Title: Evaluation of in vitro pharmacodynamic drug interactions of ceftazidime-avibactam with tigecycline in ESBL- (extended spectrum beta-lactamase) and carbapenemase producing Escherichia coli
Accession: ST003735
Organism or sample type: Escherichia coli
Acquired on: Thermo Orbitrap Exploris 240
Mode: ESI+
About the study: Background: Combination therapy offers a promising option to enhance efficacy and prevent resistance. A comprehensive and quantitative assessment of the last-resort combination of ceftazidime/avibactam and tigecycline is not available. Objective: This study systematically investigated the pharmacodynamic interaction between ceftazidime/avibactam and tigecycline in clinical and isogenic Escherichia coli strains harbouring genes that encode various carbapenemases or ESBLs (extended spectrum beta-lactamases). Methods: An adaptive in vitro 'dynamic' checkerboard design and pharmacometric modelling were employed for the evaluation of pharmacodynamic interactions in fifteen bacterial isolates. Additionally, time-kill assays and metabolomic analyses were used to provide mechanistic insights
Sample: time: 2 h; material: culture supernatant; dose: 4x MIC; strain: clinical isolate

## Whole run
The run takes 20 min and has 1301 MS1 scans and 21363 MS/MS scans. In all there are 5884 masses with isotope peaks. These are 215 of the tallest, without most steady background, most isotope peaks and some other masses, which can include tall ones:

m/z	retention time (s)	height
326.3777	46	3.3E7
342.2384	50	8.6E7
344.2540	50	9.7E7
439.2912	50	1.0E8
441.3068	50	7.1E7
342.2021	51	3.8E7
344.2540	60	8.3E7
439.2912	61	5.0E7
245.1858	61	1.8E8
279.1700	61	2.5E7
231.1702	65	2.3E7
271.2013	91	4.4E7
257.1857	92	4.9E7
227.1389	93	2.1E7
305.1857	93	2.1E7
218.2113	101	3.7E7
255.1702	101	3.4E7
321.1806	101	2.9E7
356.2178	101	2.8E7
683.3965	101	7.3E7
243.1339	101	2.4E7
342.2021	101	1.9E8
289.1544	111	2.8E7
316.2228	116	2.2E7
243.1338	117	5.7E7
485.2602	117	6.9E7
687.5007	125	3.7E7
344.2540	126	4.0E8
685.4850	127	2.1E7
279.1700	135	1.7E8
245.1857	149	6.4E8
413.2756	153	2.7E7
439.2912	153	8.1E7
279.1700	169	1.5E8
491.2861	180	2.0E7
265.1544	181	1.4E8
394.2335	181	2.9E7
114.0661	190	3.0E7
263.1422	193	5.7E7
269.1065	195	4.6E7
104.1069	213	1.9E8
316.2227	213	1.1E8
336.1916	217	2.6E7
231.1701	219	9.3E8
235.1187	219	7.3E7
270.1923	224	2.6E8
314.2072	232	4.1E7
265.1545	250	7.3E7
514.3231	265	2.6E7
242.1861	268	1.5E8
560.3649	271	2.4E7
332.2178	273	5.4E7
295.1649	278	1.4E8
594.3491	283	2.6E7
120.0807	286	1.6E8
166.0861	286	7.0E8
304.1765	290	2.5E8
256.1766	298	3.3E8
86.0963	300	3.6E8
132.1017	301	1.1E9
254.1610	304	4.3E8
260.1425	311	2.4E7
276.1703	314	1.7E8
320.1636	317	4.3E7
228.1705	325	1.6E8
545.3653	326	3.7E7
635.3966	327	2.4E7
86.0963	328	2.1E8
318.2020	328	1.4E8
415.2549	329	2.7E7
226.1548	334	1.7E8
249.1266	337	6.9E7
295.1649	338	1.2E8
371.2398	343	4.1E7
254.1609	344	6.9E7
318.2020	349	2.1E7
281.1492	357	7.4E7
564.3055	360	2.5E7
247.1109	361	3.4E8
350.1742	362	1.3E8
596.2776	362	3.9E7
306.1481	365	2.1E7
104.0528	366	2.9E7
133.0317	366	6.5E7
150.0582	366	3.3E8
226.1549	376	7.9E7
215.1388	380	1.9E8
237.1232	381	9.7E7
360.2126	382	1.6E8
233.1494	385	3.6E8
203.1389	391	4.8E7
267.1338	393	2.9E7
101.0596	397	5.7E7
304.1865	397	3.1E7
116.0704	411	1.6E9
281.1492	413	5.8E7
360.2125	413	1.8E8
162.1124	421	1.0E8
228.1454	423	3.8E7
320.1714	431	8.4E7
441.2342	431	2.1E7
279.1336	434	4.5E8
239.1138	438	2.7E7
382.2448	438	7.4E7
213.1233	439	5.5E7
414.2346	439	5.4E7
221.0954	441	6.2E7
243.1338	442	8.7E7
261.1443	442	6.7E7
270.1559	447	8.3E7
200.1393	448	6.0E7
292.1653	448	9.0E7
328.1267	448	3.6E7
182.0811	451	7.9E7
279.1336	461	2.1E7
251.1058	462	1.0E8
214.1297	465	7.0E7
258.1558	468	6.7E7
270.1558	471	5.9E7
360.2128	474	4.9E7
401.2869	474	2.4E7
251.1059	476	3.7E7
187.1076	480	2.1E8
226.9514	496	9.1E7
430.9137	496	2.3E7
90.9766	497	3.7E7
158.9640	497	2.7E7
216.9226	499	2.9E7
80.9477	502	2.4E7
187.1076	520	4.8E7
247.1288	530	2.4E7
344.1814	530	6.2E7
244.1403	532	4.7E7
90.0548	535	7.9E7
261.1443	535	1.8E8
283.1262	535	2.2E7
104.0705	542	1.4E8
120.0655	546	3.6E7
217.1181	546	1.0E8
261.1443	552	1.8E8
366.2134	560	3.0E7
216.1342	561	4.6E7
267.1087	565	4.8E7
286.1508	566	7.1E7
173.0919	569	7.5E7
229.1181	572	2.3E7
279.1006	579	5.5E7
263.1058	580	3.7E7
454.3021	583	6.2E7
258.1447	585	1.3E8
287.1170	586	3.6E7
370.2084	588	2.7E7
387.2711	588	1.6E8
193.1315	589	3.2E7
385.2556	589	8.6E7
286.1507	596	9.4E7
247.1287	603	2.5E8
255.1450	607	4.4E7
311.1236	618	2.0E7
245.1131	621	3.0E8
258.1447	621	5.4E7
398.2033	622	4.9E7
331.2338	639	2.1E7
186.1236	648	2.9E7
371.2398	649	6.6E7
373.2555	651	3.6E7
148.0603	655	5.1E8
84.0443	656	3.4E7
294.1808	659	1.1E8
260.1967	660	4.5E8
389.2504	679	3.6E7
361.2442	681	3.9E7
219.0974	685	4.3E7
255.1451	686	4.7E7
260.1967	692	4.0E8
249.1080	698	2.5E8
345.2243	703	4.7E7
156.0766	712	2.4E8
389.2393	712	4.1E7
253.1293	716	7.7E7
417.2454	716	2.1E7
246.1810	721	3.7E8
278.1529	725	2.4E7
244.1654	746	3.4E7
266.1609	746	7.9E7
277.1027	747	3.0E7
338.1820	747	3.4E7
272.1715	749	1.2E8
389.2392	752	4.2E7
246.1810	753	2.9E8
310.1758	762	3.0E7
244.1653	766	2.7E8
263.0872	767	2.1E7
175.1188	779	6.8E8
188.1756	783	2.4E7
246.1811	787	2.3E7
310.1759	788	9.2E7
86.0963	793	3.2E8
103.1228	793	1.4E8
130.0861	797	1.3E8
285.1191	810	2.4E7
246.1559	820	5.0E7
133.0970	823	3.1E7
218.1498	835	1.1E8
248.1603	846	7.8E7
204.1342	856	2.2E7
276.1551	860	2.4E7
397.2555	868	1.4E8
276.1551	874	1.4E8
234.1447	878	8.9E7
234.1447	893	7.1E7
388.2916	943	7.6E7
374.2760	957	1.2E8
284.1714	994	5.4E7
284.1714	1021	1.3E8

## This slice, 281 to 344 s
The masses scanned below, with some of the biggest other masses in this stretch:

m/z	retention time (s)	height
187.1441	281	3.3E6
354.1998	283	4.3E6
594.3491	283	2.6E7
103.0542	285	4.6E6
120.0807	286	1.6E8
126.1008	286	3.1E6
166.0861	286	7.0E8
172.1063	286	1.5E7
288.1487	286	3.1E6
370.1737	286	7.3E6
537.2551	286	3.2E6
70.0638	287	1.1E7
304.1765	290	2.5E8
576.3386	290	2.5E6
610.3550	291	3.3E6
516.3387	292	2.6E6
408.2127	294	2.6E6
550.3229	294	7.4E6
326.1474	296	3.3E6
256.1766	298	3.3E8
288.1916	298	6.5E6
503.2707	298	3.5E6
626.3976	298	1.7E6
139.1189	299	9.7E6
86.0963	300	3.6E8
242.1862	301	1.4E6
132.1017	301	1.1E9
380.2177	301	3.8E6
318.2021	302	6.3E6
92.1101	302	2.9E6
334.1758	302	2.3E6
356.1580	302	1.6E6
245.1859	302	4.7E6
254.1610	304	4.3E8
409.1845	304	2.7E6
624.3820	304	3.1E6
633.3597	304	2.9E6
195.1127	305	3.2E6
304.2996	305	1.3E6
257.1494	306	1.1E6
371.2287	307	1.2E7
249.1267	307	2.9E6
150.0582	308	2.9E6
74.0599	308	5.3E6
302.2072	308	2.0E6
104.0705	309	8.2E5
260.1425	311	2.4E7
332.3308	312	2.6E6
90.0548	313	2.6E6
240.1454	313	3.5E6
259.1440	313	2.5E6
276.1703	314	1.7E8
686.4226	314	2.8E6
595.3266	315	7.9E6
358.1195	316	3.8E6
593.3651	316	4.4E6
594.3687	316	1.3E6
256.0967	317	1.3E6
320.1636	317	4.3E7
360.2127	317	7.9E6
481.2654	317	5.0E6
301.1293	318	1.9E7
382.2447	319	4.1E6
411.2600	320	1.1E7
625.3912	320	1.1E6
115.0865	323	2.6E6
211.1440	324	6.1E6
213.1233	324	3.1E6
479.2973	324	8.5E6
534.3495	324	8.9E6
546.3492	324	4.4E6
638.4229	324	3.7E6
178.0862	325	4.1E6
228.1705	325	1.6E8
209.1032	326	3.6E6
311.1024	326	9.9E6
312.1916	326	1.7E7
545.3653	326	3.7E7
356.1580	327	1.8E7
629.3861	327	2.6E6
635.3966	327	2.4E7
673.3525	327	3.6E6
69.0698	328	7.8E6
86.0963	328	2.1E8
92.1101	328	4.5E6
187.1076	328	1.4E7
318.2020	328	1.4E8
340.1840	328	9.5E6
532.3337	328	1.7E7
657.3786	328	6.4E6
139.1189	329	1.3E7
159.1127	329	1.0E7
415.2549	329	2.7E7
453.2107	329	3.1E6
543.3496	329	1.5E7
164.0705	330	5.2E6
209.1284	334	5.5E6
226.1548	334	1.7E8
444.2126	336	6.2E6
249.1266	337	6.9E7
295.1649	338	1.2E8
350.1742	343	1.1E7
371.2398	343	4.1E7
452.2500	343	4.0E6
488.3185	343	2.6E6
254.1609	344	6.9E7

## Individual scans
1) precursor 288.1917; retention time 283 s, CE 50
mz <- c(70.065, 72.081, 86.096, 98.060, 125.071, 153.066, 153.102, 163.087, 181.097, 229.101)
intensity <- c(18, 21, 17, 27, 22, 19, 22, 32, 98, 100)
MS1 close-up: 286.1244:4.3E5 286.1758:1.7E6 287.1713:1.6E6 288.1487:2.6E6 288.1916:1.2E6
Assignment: Ion formula C13H26N3O4+; adduct and structure open. This scan alone may not settle the call. Some main peaks are unassigned, so the spectrum may be mixed. The spectrum may be mixed.

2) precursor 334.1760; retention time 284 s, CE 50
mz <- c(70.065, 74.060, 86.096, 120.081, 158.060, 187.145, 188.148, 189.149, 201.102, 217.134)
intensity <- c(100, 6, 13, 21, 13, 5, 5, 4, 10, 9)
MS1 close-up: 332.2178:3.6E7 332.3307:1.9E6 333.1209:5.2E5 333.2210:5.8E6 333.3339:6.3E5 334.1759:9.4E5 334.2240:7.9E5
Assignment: Tentatively Pro-Phe-Ala, CC(NC(=O)C(Cc1ccccc1)NC(=O)C1CCCN1)C(=O)O or a related isomer (C17H23N3O4, [M+H]+).
Annotated peaks: 70.065 C4H8N+; 74.060 C3H8NO+; 86.096 C5H12N+; 120.081 C8H10N+; 158.060 C10H8NO+; 187.145 C9H19N2O2+; 201.102 C12H13N2O+; 217.134 C13H17N2O+

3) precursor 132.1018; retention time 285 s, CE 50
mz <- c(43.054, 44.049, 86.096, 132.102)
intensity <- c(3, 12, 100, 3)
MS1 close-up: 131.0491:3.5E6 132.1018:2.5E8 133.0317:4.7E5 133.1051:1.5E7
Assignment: Likely Leucine, CC(C)CC(N)C(=O)O or a close isomer (C6H13NO2, [M+H]+).
Annotated peaks: 44.049 C2H6N+; 86.096 C5H12N+; 132.102 C6H14NO2+ (precursor)

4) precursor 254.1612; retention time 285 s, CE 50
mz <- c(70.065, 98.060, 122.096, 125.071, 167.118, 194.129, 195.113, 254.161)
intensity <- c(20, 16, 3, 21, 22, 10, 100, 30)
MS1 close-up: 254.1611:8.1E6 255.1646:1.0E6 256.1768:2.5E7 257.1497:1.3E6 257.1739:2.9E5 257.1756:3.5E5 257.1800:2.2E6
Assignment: Tentatively Verpacamide A, NC(N)=NCCCC1NC(=O)C2CCCN2C1=O or a related isomer (C11H19N5O2, [M+H]+). Class: Carboxylic acids and derivatives.
Annotated peaks: 70.065 C4H8N+; 98.060 C5H8NO+; 125.071 C6H9N2O+; 167.118 C9H15N2O+; 194.129 C10H16N3O+; 195.113 C10H15N2O2+; 254.161 C11H20N5O2+ (precursor)

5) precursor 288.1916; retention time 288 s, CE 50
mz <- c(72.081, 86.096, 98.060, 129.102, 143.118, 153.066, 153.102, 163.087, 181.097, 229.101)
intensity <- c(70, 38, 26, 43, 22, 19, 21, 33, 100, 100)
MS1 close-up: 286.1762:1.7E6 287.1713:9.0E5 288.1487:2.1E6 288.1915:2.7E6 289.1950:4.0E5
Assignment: C13H26N3O4+; most likely C13H25N3O4 as [M+H]+. No structure assigned. This scan alone may not settle the call.
Annotated peaks: 72.081 C4H10N+; 86.096 C5H12N+; 98.060 C5H8NO+; 129.102 C6H13N2O+; 143.118 C7H15N2O+; 153.066 C7H9N2O2+; 153.102 C8H13N2O+
Candidates for C13H25N3O4 [M+H]+, with the chance of each: Gly-Val-Ile, CCC(C)C(NC(=O)C(NC(=O)CN)C(C)C)C(=O)O, p=7%; Gly-Ile-Val, CCC(C)C(NC(=O)CN)C(=O)NC(C(=O)O)C(C)C, p=4%; other, p=89%

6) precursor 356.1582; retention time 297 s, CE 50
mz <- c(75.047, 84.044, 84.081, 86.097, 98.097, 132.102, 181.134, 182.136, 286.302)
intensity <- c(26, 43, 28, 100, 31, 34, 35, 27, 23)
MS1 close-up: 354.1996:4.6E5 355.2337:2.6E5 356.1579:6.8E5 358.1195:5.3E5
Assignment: This mass peaks at the same time as that of scan 2, and together they fit one molecule, C17H23N3O4, as [M+H]+ there and [M+Na]+ here. Tentatively Pro-Phe-Ala, CC(NC(=O)C(Cc1ccccc1)NC(=O)C1CCCN1)C(=O)O or a related isomer (C17H23N3O4, [M+Na]+). Another ion of the same compound would help confirm this.
Annotated peaks: 84.044 C4H6NO+; 84.081 C5H10N+; 86.097 C5H12N+; 98.097 C6H12N+; 132.102 C6H14NO2+; 181.134 C10H17N2O+

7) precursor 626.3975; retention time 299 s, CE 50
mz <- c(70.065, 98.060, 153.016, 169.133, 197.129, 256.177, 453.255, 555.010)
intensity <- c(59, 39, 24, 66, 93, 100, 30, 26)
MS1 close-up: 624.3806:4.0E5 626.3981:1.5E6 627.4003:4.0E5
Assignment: Low-mass fragments fit 169.133 C9H17N2O+, 98.060 C5H8NO+, 70.065 C4H8N+. Formula: undetermined. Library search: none.

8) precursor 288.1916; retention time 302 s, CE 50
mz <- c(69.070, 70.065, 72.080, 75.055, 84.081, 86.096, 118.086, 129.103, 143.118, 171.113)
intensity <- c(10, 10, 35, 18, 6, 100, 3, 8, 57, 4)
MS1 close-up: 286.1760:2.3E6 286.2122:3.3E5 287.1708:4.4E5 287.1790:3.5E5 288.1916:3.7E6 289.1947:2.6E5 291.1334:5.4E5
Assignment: C13H26N3O4+; most likely C13H25N3O4 as [M+H]+. No structure assigned.
Annotated peaks: 69.070 C5H9+; 70.065 C4H8N+; 72.080 C4H10N+; 75.055 C2H7N2O+; 84.081 C5H10N+; 86.096 C5H12N+; 129.103 C6H13N2O+; 143.118 C7H15N2O+
Candidates for C13H25N3O4 [M+H]+, with the chance of each: Gly-Ile-Val, CCC(C)C(NC(=O)CN)C(=O)NC(C(=O)O)C(C)C, p=23%; Gly-Leu-Val, CC(C)CC(NC(=O)CN)C(=O)NC(C(=O)O)C(C)C, p=7%; other, p=70%

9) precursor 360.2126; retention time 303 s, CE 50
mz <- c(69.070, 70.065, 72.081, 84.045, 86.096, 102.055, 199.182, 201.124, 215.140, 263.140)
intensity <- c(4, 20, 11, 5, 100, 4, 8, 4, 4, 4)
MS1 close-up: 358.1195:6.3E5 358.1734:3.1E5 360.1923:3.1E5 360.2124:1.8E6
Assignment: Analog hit: Leu-Glu | CC(C)CC(N)C(=O)NC(CCC(=O)O)C(=O)O | [M+H]+ | delta +99.0684 | +C5H9NO. Formula C16H29N3O6, [M+H]+. The scaffold is a hypothesis.
Annotated peaks: 69.070 C5H9+; 70.065 C4H8N+; 72.081 C4H10N+; 84.045 C4H6NO+; 86.096 C5H12N+; 102.055 C4H8NO2+; 215.140 C10H19N2O3+

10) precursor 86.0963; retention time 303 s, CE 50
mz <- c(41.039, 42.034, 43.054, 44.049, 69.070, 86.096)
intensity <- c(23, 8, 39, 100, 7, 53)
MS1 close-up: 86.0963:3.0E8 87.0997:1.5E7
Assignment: This mass peaks at the same time as that of scan 3, which has this ion among its fragments, so it may be a piece formed before the scan. From this scan alone: Ion formula C5H12N+; adduct and structure open. May be an in-source fragment.
Annotated peaks: 41.039 C3H5+; 42.034 C2H4N+; 43.054 C3H7+; 44.049 C2H6N+; 69.070 C5H9+; 86.096 C5H12N+ (precursor)

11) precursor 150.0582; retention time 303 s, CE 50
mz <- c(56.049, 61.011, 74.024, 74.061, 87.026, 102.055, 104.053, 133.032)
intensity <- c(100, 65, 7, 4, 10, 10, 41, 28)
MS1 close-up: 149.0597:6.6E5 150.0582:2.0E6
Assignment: Methionine, C5H11NO2S, [M+H]+, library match (level 2). SMILES CSCCC(N)C(=O)O.
Annotated peaks: 56.049 C3H6N+; 61.011 C2H5S+; 74.024 C2H4NO2+; 74.061 C3H8NO+; 87.026 C4H7S+; 102.055 C4H8NO2+; 104.053 C4H10NS+; 133.032 C5H9O2S+

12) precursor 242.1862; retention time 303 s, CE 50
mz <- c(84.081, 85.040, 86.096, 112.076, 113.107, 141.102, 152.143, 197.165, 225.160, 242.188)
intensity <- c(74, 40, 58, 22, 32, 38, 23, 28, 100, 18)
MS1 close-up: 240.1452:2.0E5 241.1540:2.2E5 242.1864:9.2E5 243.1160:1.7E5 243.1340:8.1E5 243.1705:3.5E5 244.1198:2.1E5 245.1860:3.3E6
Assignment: C12H24N3O2+; most likely C12H23N3O2 as [M+H]+. No structure assigned.
Annotated peaks: 84.081 C5H10N+; 85.040 C3H5N2O+; 86.096 C5H12N+; 112.076 C6H10NO+; 113.107 C6H13N2+; 141.102 C7H13N2O+; 152.143 C10H18N+; 197.165 C11H21N2O+; 225.160 C12H21N2O2+; 242.188 C12H24N3O2+ (precursor)
Candidates for C12H23N3O2 [M+H]+, with the chance of each: 3-(4-aminobutyl)-6-(2-methylpropyl)piperazine-2,5-dione, CC(C)CC1NC(=O)C(CCCCN)NC1=O, p=23%; 3-(4-aminobutyl)-6-[(2S)-butan-2-yl]piperazine-2,5-dione, CCC(C)C1NC(=O)C(CCCCN)NC1=O (in silico), p=10%; other, p=67%

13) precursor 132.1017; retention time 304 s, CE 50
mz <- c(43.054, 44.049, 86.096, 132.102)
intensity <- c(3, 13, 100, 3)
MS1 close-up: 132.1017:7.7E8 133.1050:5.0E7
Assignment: Level 3: C6H13NO2 | [M+H]+ | Leucine or isomer | C(C)(C)CC(N)C(=O)O Ambiguous: Norleucine (CCCCC(N)C(=O)O) fits too.
Annotated peaks: 43.054 C3H7+; 44.049 C2H6N+; 86.096 C5H12N+; 132.102 C6H14NO2+ (precursor)

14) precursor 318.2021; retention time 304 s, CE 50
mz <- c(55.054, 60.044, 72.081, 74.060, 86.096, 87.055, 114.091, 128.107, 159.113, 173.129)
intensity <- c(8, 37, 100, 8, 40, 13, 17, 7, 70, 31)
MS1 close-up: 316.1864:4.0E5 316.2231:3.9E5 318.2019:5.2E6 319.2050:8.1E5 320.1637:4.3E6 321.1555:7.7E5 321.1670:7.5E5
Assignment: C14H28N3O5+; most likely C14H27N3O5 as [M+H]+. No structure assigned.
Annotated peaks: 55.054 C4H7+; 60.044 C2H6NO+; 72.081 C4H10N+; 74.060 C3H8NO+; 86.096 C5H12N+; 87.055 C3H7N2O+; 114.091 C6H12NO+; 128.107 C7H14NO+; 159.113 C7H15N2O2+; 173.129 C8H17N2O2+
Candidates for C14H27N3O5 [M+H]+, with the chance of each: Ser-Val-Leu, CC(C)CC(NC(=O)C(NC(=O)C(N)CO)C(C)C)C(=O)O, p=12%; Ser-Leu-Val, CC(C)CC(NC(=O)C(N)CO)C(=O)NC(C(=O)O)C(C)C, p=6%; Ser-Val-Ile, CCC(C)C(NC(=O)C(NC(=O)C(N)CO)C(C)C)C(=O)O, p=4%; other, p=78%

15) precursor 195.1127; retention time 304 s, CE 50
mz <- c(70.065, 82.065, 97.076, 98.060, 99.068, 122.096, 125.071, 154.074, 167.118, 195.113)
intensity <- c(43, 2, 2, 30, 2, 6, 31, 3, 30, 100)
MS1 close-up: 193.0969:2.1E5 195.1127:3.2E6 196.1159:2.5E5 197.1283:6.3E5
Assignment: This mass peaks at the same time as that of scan 4, whose fragments include this mass, so it may be a piece formed before the scan. From this scan alone: Ion formula C10H15N2O2+; adduct and structure open. Class: Carboxylic acids and derivatives.
Annotated peaks: 70.065 C4H8N+; 97.076 C5H9N2+; 98.060 C5H8NO+; 122.096 C8H12N+; 125.071 C6H9N2O+; 167.118 C9H15N2O+; 195.113 C10H15N2O2+ (precursor)

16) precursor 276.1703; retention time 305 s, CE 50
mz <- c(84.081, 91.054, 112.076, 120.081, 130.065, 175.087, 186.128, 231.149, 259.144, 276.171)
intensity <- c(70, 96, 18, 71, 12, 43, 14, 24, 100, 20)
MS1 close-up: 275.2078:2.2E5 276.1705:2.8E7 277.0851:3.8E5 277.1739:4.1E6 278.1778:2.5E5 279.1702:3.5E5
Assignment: C15H22N3O2+; most likely C15H21N3O2 as [M+H]+. No structure assigned.
Annotated peaks: 84.081 C5H10N+; 91.054 C7H7+; 112.076 C6H10NO+; 120.081 C8H10N+; 130.065 C9H8N+; 175.087 C10H11N2O+; 186.128 C13H16N+; 231.149 C14H19N2O+; 259.144 C15H19N2O2+; 276.171 C15H22N3O2+ (precursor)
Candidates for C15H21N3O2 [M+H]+, with the chance of each: 3-(4-aminobutyl)-6-benzylpiperazine-2,5-dione, NCCCCC1NC(=O)C(Cc2ccccc2)NC1=O, p=17%; CC(C)(N)CC1NC(=O)C(Cc2ccccc2)NC1=O (in silico), p=5%; other, p=78%

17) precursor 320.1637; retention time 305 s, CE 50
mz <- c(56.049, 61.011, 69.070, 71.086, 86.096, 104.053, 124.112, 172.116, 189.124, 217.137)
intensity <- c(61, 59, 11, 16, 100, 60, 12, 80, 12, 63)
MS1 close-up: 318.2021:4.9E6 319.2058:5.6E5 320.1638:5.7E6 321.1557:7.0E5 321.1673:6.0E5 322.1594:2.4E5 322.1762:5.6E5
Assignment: C13H26N3O4S+; most likely C13H25N3O4S as [M+H]+. No structure assigned.
Annotated peaks: 56.049 C3H6N+; 61.011 C2H5S+; 69.070 C5H9+; 71.086 C5H11+; 86.096 C5H12N+; 104.053 C4H10NS+; 124.112 C8H14N+; 172.116 C9H18NS+; 189.124 C8H17N2O3+; 217.137 C10H21N2OS+
Candidates for C13H25N3O4S [M+H]+, with the chance of each: Met-Ile-Gly, CCC(C)C(NC(=O)C(N)CCSC)C(=O)NCC(=O)O, p=35%; Met-Leu-Gly, CSCCC(N)C(=O)NC(CC(C)C)C(=O)NCC(=O)O, p=8%; other, p=57%

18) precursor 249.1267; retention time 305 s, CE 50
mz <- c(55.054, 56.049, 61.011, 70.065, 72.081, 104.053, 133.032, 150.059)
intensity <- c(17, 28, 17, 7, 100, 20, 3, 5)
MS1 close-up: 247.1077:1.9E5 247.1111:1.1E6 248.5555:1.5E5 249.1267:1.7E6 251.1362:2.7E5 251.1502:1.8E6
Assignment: C10H20N2O3S, [M+H]+: CSCCC(NC(=O)C(N)C(C)C)C(=O)O or an isomer (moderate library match).
Annotated peaks: 55.054 C4H7+; 56.049 C3H6N+; 70.065 C4H8N+; 72.081 C4H10N+; 104.053 C4H10NS+; 133.032 C5H9O2S+; 150.059 C5H12NO2S+

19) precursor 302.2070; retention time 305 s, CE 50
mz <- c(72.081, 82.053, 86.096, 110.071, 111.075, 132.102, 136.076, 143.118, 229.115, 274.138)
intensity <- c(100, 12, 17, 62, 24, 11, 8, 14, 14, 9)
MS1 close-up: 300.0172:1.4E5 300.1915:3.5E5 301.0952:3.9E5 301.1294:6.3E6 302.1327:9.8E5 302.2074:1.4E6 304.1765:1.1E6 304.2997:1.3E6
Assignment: C14H28N3O4+; most likely C14H27N3O4 as [M+H]+. No structure assigned.
Annotated peaks: 72.081 C4H10N+; 86.096 C5H12N+; 110.071 C5H8N3+; 132.102 C6H14NO2+; 136.076 C8H10NO+; 143.118 C7H15N2O+
Candidates for C14H27N3O4 [M+H]+, with the chance of each: Val-Ala-Ile, CCC(C)C(NC(=O)C(C)NC(=O)C(N)C(C)C)C(=O)O, p=22%; Val-Ala-Leu, CC(C)CC(NC(=O)C(C)NC(=O)C(N)C(C)C)C(=O)O, p=11%; other, p=67%

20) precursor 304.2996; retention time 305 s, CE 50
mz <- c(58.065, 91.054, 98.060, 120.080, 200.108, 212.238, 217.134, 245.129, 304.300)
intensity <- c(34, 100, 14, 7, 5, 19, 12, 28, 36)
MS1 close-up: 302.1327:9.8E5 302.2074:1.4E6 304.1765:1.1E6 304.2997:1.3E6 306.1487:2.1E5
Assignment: Benzododecinium, CCCCCCCCCCCC[N+](C)(C)Cc1ccccc1 or a close isomer (C21H38N, [M]+). Class: Benzene and substituted derivatives.
Annotated peaks: 58.065 C3H8N+; 91.054 C7H7+; 120.080 C8H10N+; 212.238 C14H30N+; 304.300 C21H38N+ (precursor)

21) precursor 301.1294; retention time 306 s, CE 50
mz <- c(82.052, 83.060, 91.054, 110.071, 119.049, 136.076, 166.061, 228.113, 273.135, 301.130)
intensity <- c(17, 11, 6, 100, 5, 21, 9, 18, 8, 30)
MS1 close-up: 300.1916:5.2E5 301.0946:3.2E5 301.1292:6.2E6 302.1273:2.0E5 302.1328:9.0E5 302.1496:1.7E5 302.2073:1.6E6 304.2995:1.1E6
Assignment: C15H17N4O3+; most likely C15H16N4O3 as [M+H]+. No structure assigned.
Annotated peaks: 83.060 C4H7N2+; 91.054 C7H7+; 110.071 C5H8N3+; 119.049 C8H7O+; 136.076 C8H10NO+; 166.061 C7H8N3O2+; 228.113 C13H14N3O+; 273.135 C14H17N4O2+; 301.130 C15H17N4O3+ (precursor)
Candidates, with the chance of each: O=C1NC(Cc2cnc[nH]2)C(=O)NC1Cc1ccc(O)cc1 as [M+H]+ (in silico), p=19%; YH dipeptide, NC(Cc1ccc(O)cc1)C(=O)NC(Cc1cnc[nH]1)C(=O)O as [M+H-H2O]+, p=5%; other, p=76%

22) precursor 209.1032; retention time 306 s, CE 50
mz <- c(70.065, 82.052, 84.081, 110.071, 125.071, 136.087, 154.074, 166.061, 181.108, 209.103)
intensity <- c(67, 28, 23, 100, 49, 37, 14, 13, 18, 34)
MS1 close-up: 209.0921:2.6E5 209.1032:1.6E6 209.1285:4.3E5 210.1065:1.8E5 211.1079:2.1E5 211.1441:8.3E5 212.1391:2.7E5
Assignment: Ion formula C9H13N4O2+; adduct and structure open.
Annotated peaks: 70.065 C4H8N+; 84.081 C5H10N+; 110.071 C5H8N3+; 125.071 C6H9N2O+; 136.087 C7H10N3+; 154.074 C7H10N2O2+•; 166.061 C7H8N3O2+; 181.108 C8H13N4O+; 209.103 C9H13N4O2+ (precursor)

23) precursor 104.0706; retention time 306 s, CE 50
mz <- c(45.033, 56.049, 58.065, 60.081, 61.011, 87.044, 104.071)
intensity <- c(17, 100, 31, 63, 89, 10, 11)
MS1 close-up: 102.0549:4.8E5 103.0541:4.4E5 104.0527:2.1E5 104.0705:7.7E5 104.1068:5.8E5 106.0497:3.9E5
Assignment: C4H10NO2+; most likely C4H9NO2 as [M+H]+. No structure assigned.
Annotated peaks: 45.033 C2H5O+; 56.049 C3H6N+; 58.065 C3H8N+; 60.081 C3H10N+; 87.044 C4H7O2+; 104.071 C4H10NO2+ (precursor)

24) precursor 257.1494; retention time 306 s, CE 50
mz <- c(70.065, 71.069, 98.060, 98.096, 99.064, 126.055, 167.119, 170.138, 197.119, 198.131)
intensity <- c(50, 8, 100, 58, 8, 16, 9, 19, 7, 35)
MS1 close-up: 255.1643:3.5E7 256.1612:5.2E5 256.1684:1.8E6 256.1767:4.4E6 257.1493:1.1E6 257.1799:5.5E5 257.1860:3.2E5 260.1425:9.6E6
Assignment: Ion formula C12H21N2O4+; adduct and structure open.
Annotated peaks: 70.065 C4H8N+; 98.060 C5H8NO+; 98.096 C6H12N+; 126.055 C6H8NO2+; 167.119 C9H15N2O+
Candidates for C12H20N2O4 [M+H]+, with the chance of each: CCC(C)C(NC(=O)C1CCCN1C=O)C(=O)O (in silico), p=6%; CC(C)CC(NC(=O)C1CCCN1C=O)C(=O)O (in silico), p=4%; other, p=90%

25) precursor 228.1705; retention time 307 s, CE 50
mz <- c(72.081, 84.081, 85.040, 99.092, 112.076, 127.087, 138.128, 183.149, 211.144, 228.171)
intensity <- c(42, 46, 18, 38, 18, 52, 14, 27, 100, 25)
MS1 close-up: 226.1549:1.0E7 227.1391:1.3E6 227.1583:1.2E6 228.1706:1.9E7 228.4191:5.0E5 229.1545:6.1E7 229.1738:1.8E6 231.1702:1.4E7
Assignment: Ion formula C11H22N3O2+; adduct and structure open.
Annotated peaks: 72.081 C4H10N+; 84.081 C5H10N+; 85.040 C3H5N2O+; 99.092 C5H11N2+; 112.076 C6H10NO+; 127.087 C6H11N2O+; 138.128 C9H16N+; 183.149 C10H19N2O+; 211.144 C11H19N2O2+; 228.171 C11H22N3O2+ (precursor)
Candidates for C11H21N3O2 [M+H]+, with the chance of each: 3-(4-aminobutyl)-6-propan-2-ylpiperazine-2,5-dione, CC(C)C1NC(=O)C(CCCCN)NC1=O (in silico), p=10%; other, p=90%

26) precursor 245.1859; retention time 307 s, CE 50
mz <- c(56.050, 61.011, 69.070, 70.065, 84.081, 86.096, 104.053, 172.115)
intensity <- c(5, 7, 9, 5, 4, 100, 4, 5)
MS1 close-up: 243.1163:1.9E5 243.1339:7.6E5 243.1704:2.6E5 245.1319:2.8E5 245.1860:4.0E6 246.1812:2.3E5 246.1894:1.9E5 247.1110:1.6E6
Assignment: C12H25N2O3+; most likely C12H24N2O3 as [M+H]+. No structure assigned.
Annotated peaks: 56.050 C3H6N+; 69.070 C5H9+; 70.065 C4H8N+; 84.081 C5H10N+; 86.096 C5H12N+

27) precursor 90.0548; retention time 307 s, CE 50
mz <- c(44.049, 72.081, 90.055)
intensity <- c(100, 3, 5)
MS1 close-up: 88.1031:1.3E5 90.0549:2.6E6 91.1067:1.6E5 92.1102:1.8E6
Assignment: Ion formula C3H8NO2+; adduct and structure open. May be an in-source fragment.
Annotated peaks: 44.049 C2H6N+; 90.055 C3H8NO2+ (precursor)

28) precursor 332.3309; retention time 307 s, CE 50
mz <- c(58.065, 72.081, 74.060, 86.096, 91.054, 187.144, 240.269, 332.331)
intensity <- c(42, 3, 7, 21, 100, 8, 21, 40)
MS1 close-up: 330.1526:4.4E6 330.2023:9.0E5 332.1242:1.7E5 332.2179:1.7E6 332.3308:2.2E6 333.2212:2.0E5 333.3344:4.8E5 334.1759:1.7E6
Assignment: Benzyl-dimethyl-tetradecylammonium, CCCCCCCCCCCCCC[N+](C)(C)Cc1ccccc1 or a close isomer (C23H42N, [M]+). Class: Benzene and substituted derivatives.
Annotated peaks: 58.065 C3H8N+; 86.096 C5H12N+; 91.054 C7H7+; 240.269 C16H34N+; 332.331 C23H42N+ (precursor)

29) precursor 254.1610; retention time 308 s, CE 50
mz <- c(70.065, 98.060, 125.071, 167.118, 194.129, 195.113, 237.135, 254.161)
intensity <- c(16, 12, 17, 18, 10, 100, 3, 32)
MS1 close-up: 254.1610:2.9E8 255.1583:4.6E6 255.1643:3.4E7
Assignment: Ion formula C11H20N5O2+; adduct and structure open.
Annotated peaks: 70.065 C4H8N+; 98.060 C5H8NO+; 125.071 C6H9N2O+; 167.118 C9H15N2O+; 194.129 C10H16N3O+; 195.113 C10H15N2O2+; 254.161 C11H20N5O2+ (precursor)

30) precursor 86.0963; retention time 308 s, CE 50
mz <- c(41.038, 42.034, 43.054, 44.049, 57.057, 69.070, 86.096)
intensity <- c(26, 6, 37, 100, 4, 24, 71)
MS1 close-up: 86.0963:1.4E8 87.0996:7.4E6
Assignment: This mass peaks at the same time as that of scan 3, which has this ion among its fragments, so it may be a piece broken off in the ion source. Going by this scan only: Ion formula C5H12N+; adduct and structure open. May be an in-source fragment.
Annotated peaks: 41.038 C3H5+; 42.034 C2H4N+; 43.054 C3H7+; 44.049 C2H6N+; 69.070 C5H9+; 86.096 C5H12N+ (precursor)

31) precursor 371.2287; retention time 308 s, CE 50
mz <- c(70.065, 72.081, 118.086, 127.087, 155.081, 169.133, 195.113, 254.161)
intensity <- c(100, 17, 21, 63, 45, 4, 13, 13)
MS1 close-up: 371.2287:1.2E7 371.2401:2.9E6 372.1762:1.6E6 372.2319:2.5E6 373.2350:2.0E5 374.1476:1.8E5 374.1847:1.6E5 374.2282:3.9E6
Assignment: C17H31N4O5+; most likely C17H30N4O5 as [M+H]+. No structure assigned. Class: Polypeptides.
Annotated peaks: 70.065 C4H8N+; 72.081 C4H10N+; 118.086 C5H12NO2+; 127.087 C6H11N2O+; 155.081 C7H11N2O2+; 195.113 C10H15N2O2+; 254.161 C13H22N2O3+•
Candidates for C17H30N4O5 [M+H]+, with the chance of each: CC(C)C(NC(=O)C(NC(=O)C1CCCN1C(=O)CN)C(C)C)C(=O)O (in silico), p=22%; other, p=78%

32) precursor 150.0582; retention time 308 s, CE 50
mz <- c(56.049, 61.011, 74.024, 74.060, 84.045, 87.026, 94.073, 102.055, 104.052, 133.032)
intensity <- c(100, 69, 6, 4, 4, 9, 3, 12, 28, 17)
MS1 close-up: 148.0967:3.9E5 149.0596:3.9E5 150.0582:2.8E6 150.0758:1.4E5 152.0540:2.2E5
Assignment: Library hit: Methionine; C5H11NO2S; [M+H]+; CSCCC(N)C(=O)O. Regioisomers cannot be ruled out by MS2.
Annotated peaks: 56.049 C3H6N+; 61.011 C2H5S+; 74.024 C2H4NO2+; 74.060 C3H8NO+; 84.045 C4H6NO+; 87.026 C4H7S+; 102.055 C4H8NO2+; 104.052 C4H10NS+; 133.032 C5H9O2S+

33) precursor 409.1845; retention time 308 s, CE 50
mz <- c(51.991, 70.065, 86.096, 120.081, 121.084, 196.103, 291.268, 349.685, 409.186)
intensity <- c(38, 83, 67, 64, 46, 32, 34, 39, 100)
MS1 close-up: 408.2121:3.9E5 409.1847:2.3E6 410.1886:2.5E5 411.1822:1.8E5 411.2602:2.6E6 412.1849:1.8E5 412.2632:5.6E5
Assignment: Comes out with scan 31, and together they fit one molecule, C17H30N4O5, as [M+H]+ there and [M+K]+ here. That would make the ion C17H30KN4O5+.
Annotated peaks: 70.065 C4H8N+; 86.096 C5H12N+; 120.081 C8H10N+; 409.186 C17H30KN4O5+ (precursor)

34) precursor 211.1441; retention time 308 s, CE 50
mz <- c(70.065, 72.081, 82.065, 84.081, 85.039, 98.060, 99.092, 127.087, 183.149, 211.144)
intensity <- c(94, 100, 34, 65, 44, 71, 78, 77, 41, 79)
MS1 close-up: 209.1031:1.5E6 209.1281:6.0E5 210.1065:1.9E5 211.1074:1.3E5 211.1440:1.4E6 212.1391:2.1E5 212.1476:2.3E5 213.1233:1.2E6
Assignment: C11H19N2O2+; most likely C11H18N2O2 as [M+H]+. No structure assigned.
Annotated peaks: 70.065 C4H8N+; 72.081 C4H10N+; 82.065 C5H8N+; 84.081 C5H10N+; 85.039 C3H5N2O+; 98.060 C5H8NO+; 99.092 C5H11N2+; 127.087 C6H11N2O+; 183.149 C10H19N2O+; 211.144 C11H19N2O2+ (precursor)

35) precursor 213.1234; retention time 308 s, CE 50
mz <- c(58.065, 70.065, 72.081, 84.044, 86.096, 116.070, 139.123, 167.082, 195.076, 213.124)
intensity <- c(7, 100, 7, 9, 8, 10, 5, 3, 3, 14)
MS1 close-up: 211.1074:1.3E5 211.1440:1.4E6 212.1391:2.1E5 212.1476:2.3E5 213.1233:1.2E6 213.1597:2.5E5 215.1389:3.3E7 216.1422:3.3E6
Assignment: Ion formula C10H17N2O3+; adduct and structure open. Class: Carboxylic acids and derivatives. May be an in-source fragment.
Annotated peaks: 58.065 C3H8N+; 70.065 C4H8N+; 72.081 C4H10N+; 84.044 C4H6NO+; 86.096 C5H12N+; 116.070 C5H10NO2+; 139.123 C8H15N2+; 213.124 C10H17N2O3+ (precursor)

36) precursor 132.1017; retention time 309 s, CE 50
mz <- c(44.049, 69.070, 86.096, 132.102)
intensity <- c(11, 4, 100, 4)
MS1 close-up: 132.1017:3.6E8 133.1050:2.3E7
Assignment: Tentative: Leucine (C6H13NO2, [M+H]+), CC(C)CC(N)C(=O)O, or a close isomer. Could also be Norleucine (CCCCC(N)C(=O)O).
Annotated peaks: 44.049 C2H6N+; 69.070 C5H9+; 86.096 C5H12N+; 132.102 C6H14NO2+ (precursor)

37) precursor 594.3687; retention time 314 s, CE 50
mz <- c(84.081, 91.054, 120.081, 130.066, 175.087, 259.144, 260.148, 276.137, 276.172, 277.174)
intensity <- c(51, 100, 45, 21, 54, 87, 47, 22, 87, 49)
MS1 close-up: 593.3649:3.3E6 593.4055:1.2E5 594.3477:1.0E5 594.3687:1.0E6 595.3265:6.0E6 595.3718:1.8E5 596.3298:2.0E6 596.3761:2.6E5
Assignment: Low-mass fragments fit 120.081 C8H10N+, 91.054 C7H7+, 84.081 C5H10N+. Formula: undetermined. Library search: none.

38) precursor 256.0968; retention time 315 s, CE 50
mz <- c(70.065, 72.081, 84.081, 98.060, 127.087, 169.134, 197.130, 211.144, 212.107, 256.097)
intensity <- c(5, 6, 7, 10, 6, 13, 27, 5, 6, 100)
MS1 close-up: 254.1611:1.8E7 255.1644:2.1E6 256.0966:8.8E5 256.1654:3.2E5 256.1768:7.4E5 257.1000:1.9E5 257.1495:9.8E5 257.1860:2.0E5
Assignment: Tentative composition C15H14NO3+. The call may need more than this one scan. The spectrum may be mixed.

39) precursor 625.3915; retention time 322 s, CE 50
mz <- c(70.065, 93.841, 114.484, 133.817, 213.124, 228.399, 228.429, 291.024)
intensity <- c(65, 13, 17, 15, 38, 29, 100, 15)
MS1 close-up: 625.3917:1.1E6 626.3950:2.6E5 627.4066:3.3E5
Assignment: Tentative composition C28H54N6NaO8+. Another ion of the same compound would help confirm this. Some main peaks are unassigned, so the spectrum may be mixed.

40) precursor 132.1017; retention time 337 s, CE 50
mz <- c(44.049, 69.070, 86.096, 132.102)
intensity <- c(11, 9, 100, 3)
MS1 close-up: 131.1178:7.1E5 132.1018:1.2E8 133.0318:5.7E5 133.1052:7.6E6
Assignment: Likely Leucine, CC(C)CC(N)C(=O)O or a close isomer (C6H13NO2, [M+H]+).
Annotated peaks: 44.049 C2H6N+; 69.070 C5H9+; 86.096 C5H12N+; 132.102 C6H14NO2+ (precursor)
Candidates for C6H13NO2 [M+H]+, with the chance of each: Leucine, CC(C)CC(N)C(=O)O, p=41%; other, p=59%

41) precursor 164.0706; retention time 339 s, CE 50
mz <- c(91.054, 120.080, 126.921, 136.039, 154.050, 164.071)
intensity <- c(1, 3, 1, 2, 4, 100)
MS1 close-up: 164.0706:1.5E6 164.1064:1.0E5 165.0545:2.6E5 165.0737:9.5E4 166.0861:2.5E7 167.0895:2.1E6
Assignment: Tentative composition C9H10NO2+.
Annotated peaks: 91.054 C7H7+; 120.080 C8H10N+; 136.039 C7H6NO2+; 164.071 C9H10NO2+ (precursor)
Candidates for C9H9NO2 [M+H]+, with the chance of each: (3-ethynylcyclohexa-1,3-dien-1-yl)carbamic acid, C#CC1=CCCC(NC(=O)O)=C1, p=28%; other, p=72%

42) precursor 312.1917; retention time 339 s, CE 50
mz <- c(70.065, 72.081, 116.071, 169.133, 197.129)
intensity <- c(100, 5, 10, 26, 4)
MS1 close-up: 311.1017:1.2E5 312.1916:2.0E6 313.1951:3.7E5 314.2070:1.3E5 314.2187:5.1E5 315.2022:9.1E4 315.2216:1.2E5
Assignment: Tentatively Pro-Val-Pro, CC(C)C(NC(=O)C1CCCN1)C(=O)N1CCCC1C(=O)O or a related isomer (C15H25N3O4, [M+H]+). Class: Carboxylic acids and derivatives.
Annotated peaks: 70.065 C4H8N+; 72.081 C4H10N+; 116.071 C5H10NO2+; 169.133 C9H17N2O+; 197.129 C10H17N2O2+

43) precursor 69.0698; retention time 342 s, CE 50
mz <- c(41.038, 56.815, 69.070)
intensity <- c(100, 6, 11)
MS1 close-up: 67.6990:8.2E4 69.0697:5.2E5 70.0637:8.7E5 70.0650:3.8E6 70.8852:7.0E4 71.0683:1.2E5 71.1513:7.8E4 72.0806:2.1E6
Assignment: Ion formula C5H9+; adduct and structure open. This scan alone may not settle the call.
Annotated peaks: 41.038 C3H5+; 69.070 C5H9+ (precursor)

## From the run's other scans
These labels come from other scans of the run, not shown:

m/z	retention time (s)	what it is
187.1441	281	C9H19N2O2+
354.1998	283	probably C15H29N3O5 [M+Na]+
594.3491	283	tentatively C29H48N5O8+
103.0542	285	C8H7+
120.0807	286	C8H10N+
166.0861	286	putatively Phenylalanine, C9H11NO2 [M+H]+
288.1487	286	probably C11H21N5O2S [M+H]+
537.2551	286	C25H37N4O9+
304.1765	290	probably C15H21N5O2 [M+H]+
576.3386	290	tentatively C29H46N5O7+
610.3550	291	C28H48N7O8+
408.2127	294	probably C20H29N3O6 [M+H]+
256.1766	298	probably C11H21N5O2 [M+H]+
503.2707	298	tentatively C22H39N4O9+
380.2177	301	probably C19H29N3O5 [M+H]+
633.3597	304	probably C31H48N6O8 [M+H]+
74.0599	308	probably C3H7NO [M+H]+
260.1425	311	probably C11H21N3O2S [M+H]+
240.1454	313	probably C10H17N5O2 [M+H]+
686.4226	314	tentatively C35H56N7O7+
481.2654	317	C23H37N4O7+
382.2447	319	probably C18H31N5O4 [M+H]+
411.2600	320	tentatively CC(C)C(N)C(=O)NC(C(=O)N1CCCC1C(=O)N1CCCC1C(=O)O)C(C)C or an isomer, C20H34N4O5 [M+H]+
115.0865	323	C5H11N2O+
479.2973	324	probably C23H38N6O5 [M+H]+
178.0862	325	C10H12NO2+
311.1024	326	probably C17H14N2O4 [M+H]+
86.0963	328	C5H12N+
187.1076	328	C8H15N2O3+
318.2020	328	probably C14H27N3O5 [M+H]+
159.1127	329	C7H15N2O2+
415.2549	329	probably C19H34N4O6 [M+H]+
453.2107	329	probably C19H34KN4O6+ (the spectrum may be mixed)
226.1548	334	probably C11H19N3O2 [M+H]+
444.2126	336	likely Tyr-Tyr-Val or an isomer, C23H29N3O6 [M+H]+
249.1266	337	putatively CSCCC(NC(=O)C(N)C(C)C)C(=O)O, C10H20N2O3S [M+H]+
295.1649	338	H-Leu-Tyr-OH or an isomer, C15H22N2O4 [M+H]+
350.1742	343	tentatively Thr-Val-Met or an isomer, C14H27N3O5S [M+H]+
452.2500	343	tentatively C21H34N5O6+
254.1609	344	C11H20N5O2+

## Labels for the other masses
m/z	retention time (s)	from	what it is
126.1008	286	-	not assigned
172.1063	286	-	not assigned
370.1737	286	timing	probably [M+K]+ of the molecule that gives 354.1998 (C15H29N3O5)
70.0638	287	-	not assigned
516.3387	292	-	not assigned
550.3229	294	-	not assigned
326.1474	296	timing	probably [M+K]+ of the molecule that gives 288.1916 (C13H25N3O4)
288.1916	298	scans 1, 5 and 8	probably C13H25N3O4 [M+H]+
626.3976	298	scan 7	not assigned
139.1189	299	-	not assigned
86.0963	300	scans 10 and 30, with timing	C5H12N+, probably an in-source fragment of the molecule that gives 132.1017 (likely Leucine or an isomer)
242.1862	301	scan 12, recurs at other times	probably C12H23N3O2 [M+H]+ (perhaps background, or a peak's tail)
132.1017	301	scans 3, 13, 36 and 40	likely Leucine or an isomer, C6H13NO2 [M+H]+
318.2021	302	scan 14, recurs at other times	probably C14H27N3O5 [M+H]+ (perhaps background, or a peak's tail)
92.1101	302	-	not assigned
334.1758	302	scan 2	tentatively Pro-Phe-Ala or an isomer, C17H23N3O4 [M+H]+
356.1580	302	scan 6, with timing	probably [M+Na]+ of the molecule that gives 334.1758 (tentatively Pro-Phe-Ala or an isomer)
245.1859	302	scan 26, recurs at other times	probably C12H24N2O3 [M+H]+ (perhaps background, or a peak's tail)
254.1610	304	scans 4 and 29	tentatively Verpacamide A or an isomer, C11H19N5O2 [M+H]+
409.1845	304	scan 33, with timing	probably [M+K]+ of the molecule that gives 371.2287 (C17H30N4O5)
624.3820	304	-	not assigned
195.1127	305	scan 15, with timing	C10H15N2O2+, probably an in-source fragment of the molecule that gives 254.1610 (tentatively Verpacamide A or an isomer)
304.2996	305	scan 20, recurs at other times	Benzododecinium or an isomer, C21H38N [M]+, usually a lab contaminant (perhaps background, or a peak's tail)
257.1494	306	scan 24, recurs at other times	C12H21N2O4+ (perhaps background, or a peak's tail)
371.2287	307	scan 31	probably C17H30N4O5 [M+H]+
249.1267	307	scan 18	tentatively CSCCC(NC(=O)C(N)C(C)C)C(=O)O or an isomer, C10H20N2O3S [M+H]+
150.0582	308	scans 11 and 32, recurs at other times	putatively Methionine, C5H11NO2S [M+H]+ (perhaps background, or a peak's tail)
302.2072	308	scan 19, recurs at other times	probably C14H27N3O4 [M+H]+ (perhaps background, or a peak's tail)
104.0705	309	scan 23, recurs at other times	probably C4H9NO2 [M+H]+ (perhaps background, or a peak's tail)
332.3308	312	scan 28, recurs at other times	Benzyl-dimethyl-tetradecylammonium or an isomer, C23H42N [M]+, usually a lab contaminant (perhaps background, or a peak's tail)
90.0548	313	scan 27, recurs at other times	C3H8NO2+ (perhaps background, or a peak's tail)
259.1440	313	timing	probably [M+H-NH3]+ of the molecule that gives 276.1703 (C15H21N3O2)
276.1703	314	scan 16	probably C15H21N3O2 [M+H]+
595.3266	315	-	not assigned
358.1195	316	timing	probably [M+K]+ of the molecule that gives 320.1636 (C13H25N3O4S)
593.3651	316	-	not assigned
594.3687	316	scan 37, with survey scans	probably an isotope peak of 593.3651
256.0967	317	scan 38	tentatively C15H14NO3+ (the spectrum may be mixed)
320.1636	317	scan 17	probably C13H25N3O4S [M+H]+
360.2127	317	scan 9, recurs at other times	probably C16H29N3O6 [M+H]+ (perhaps background, or a peak's tail)
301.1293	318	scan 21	probably C15H16N4O3 [M+H]+
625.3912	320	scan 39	tentatively C28H54N6NaO8+ (the spectrum may be mixed)
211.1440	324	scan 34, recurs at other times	probably C11H18N2O2 [M+H]+ (perhaps background, or a peak's tail)
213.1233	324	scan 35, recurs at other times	C10H17N2O3+ (perhaps background, or a peak's tail)
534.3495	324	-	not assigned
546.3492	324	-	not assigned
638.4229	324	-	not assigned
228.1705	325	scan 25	C11H22N3O2+
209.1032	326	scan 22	C9H13N4O2+
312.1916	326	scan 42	tentatively Pro-Val-Pro or an isomer, C15H25N3O4 [M+H]+
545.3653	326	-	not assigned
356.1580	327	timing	probably [M+K]+ of the molecule that gives 318.2020 (C14H27N3O5)
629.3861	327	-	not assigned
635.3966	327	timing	probably [2M+H]+ of the molecule that gives 318.2020 (C14H27N3O5)
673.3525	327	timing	probably [2M+K]+ of the molecule that gives 318.2020 (C14H27N3O5)
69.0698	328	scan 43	probably C5H9+
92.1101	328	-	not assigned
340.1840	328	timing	probably [M+Na]+ of the molecule that gives 318.2020 (C14H27N3O5)
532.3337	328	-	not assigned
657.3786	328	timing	probably [2M+Na]+ of the molecule that gives 318.2020 (C14H27N3O5)
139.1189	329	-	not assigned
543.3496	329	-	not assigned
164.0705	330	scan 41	tentatively C9H10NO2+
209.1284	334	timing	probably [M+H-NH3]+ of the molecule that gives 226.1548 (C11H19N3O2)
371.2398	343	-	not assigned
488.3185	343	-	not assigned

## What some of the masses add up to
- At 283 s, 2 masses probably come from one molecule, C15H29N3O5: 354.1998 [M+Na]+ and 370.1737 [M+K]+.
- At 298 s, 2 masses probably come from one molecule, C13H25N3O4: 288.1916 [M+H]+ and 326.1474 [M+K]+.
- At 301 s, 2 masses probably come from one molecule, likely Leucine or an isomer (C6H13NO2): 132.1017 [M+H]+ and 86.0963 fragment.
- At 302 s, 2 masses probably come from one molecule, tentatively Pro-Phe-Ala or an isomer (C17H23N3O4): 334.1758 [M+H]+ and 356.1580 [M+Na]+.
- At 304 s, 2 masses probably come from one molecule, tentatively Verpacamide A or an isomer (C11H19N5O2): 254.1610 [M+H]+ and 195.1127 fragment.
- At 307 s, 2 masses probably come from one molecule, C17H30N4O5: 371.2287 [M+H]+ and 409.1845 [M+K]+.
- At 314 s, 2 masses probably come from one molecule, C15H21N3O2: 276.1703 [M+H]+ and 259.1440 [M+H-NH3]+.
- At 317 s, 2 masses probably come from one molecule, C13H25N3O4S: 320.1636 [M+H]+ and 358.1195 [M+K]+.
- At 328 s, 6 masses probably come from one molecule, C14H27N3O5: 318.2020 [M+H]+, 340.1840 [M+Na]+, 356.1580 [M+K]+, 635.3966 [2M+H]+, 657.3786 [2M+Na]+ and 673.3525 [2M+K]+.
- At 334 s, 2 masses probably come from one molecule, C11H19N3O2: 226.1548 [M+H]+ and 209.1284 [M+H-NH3]+.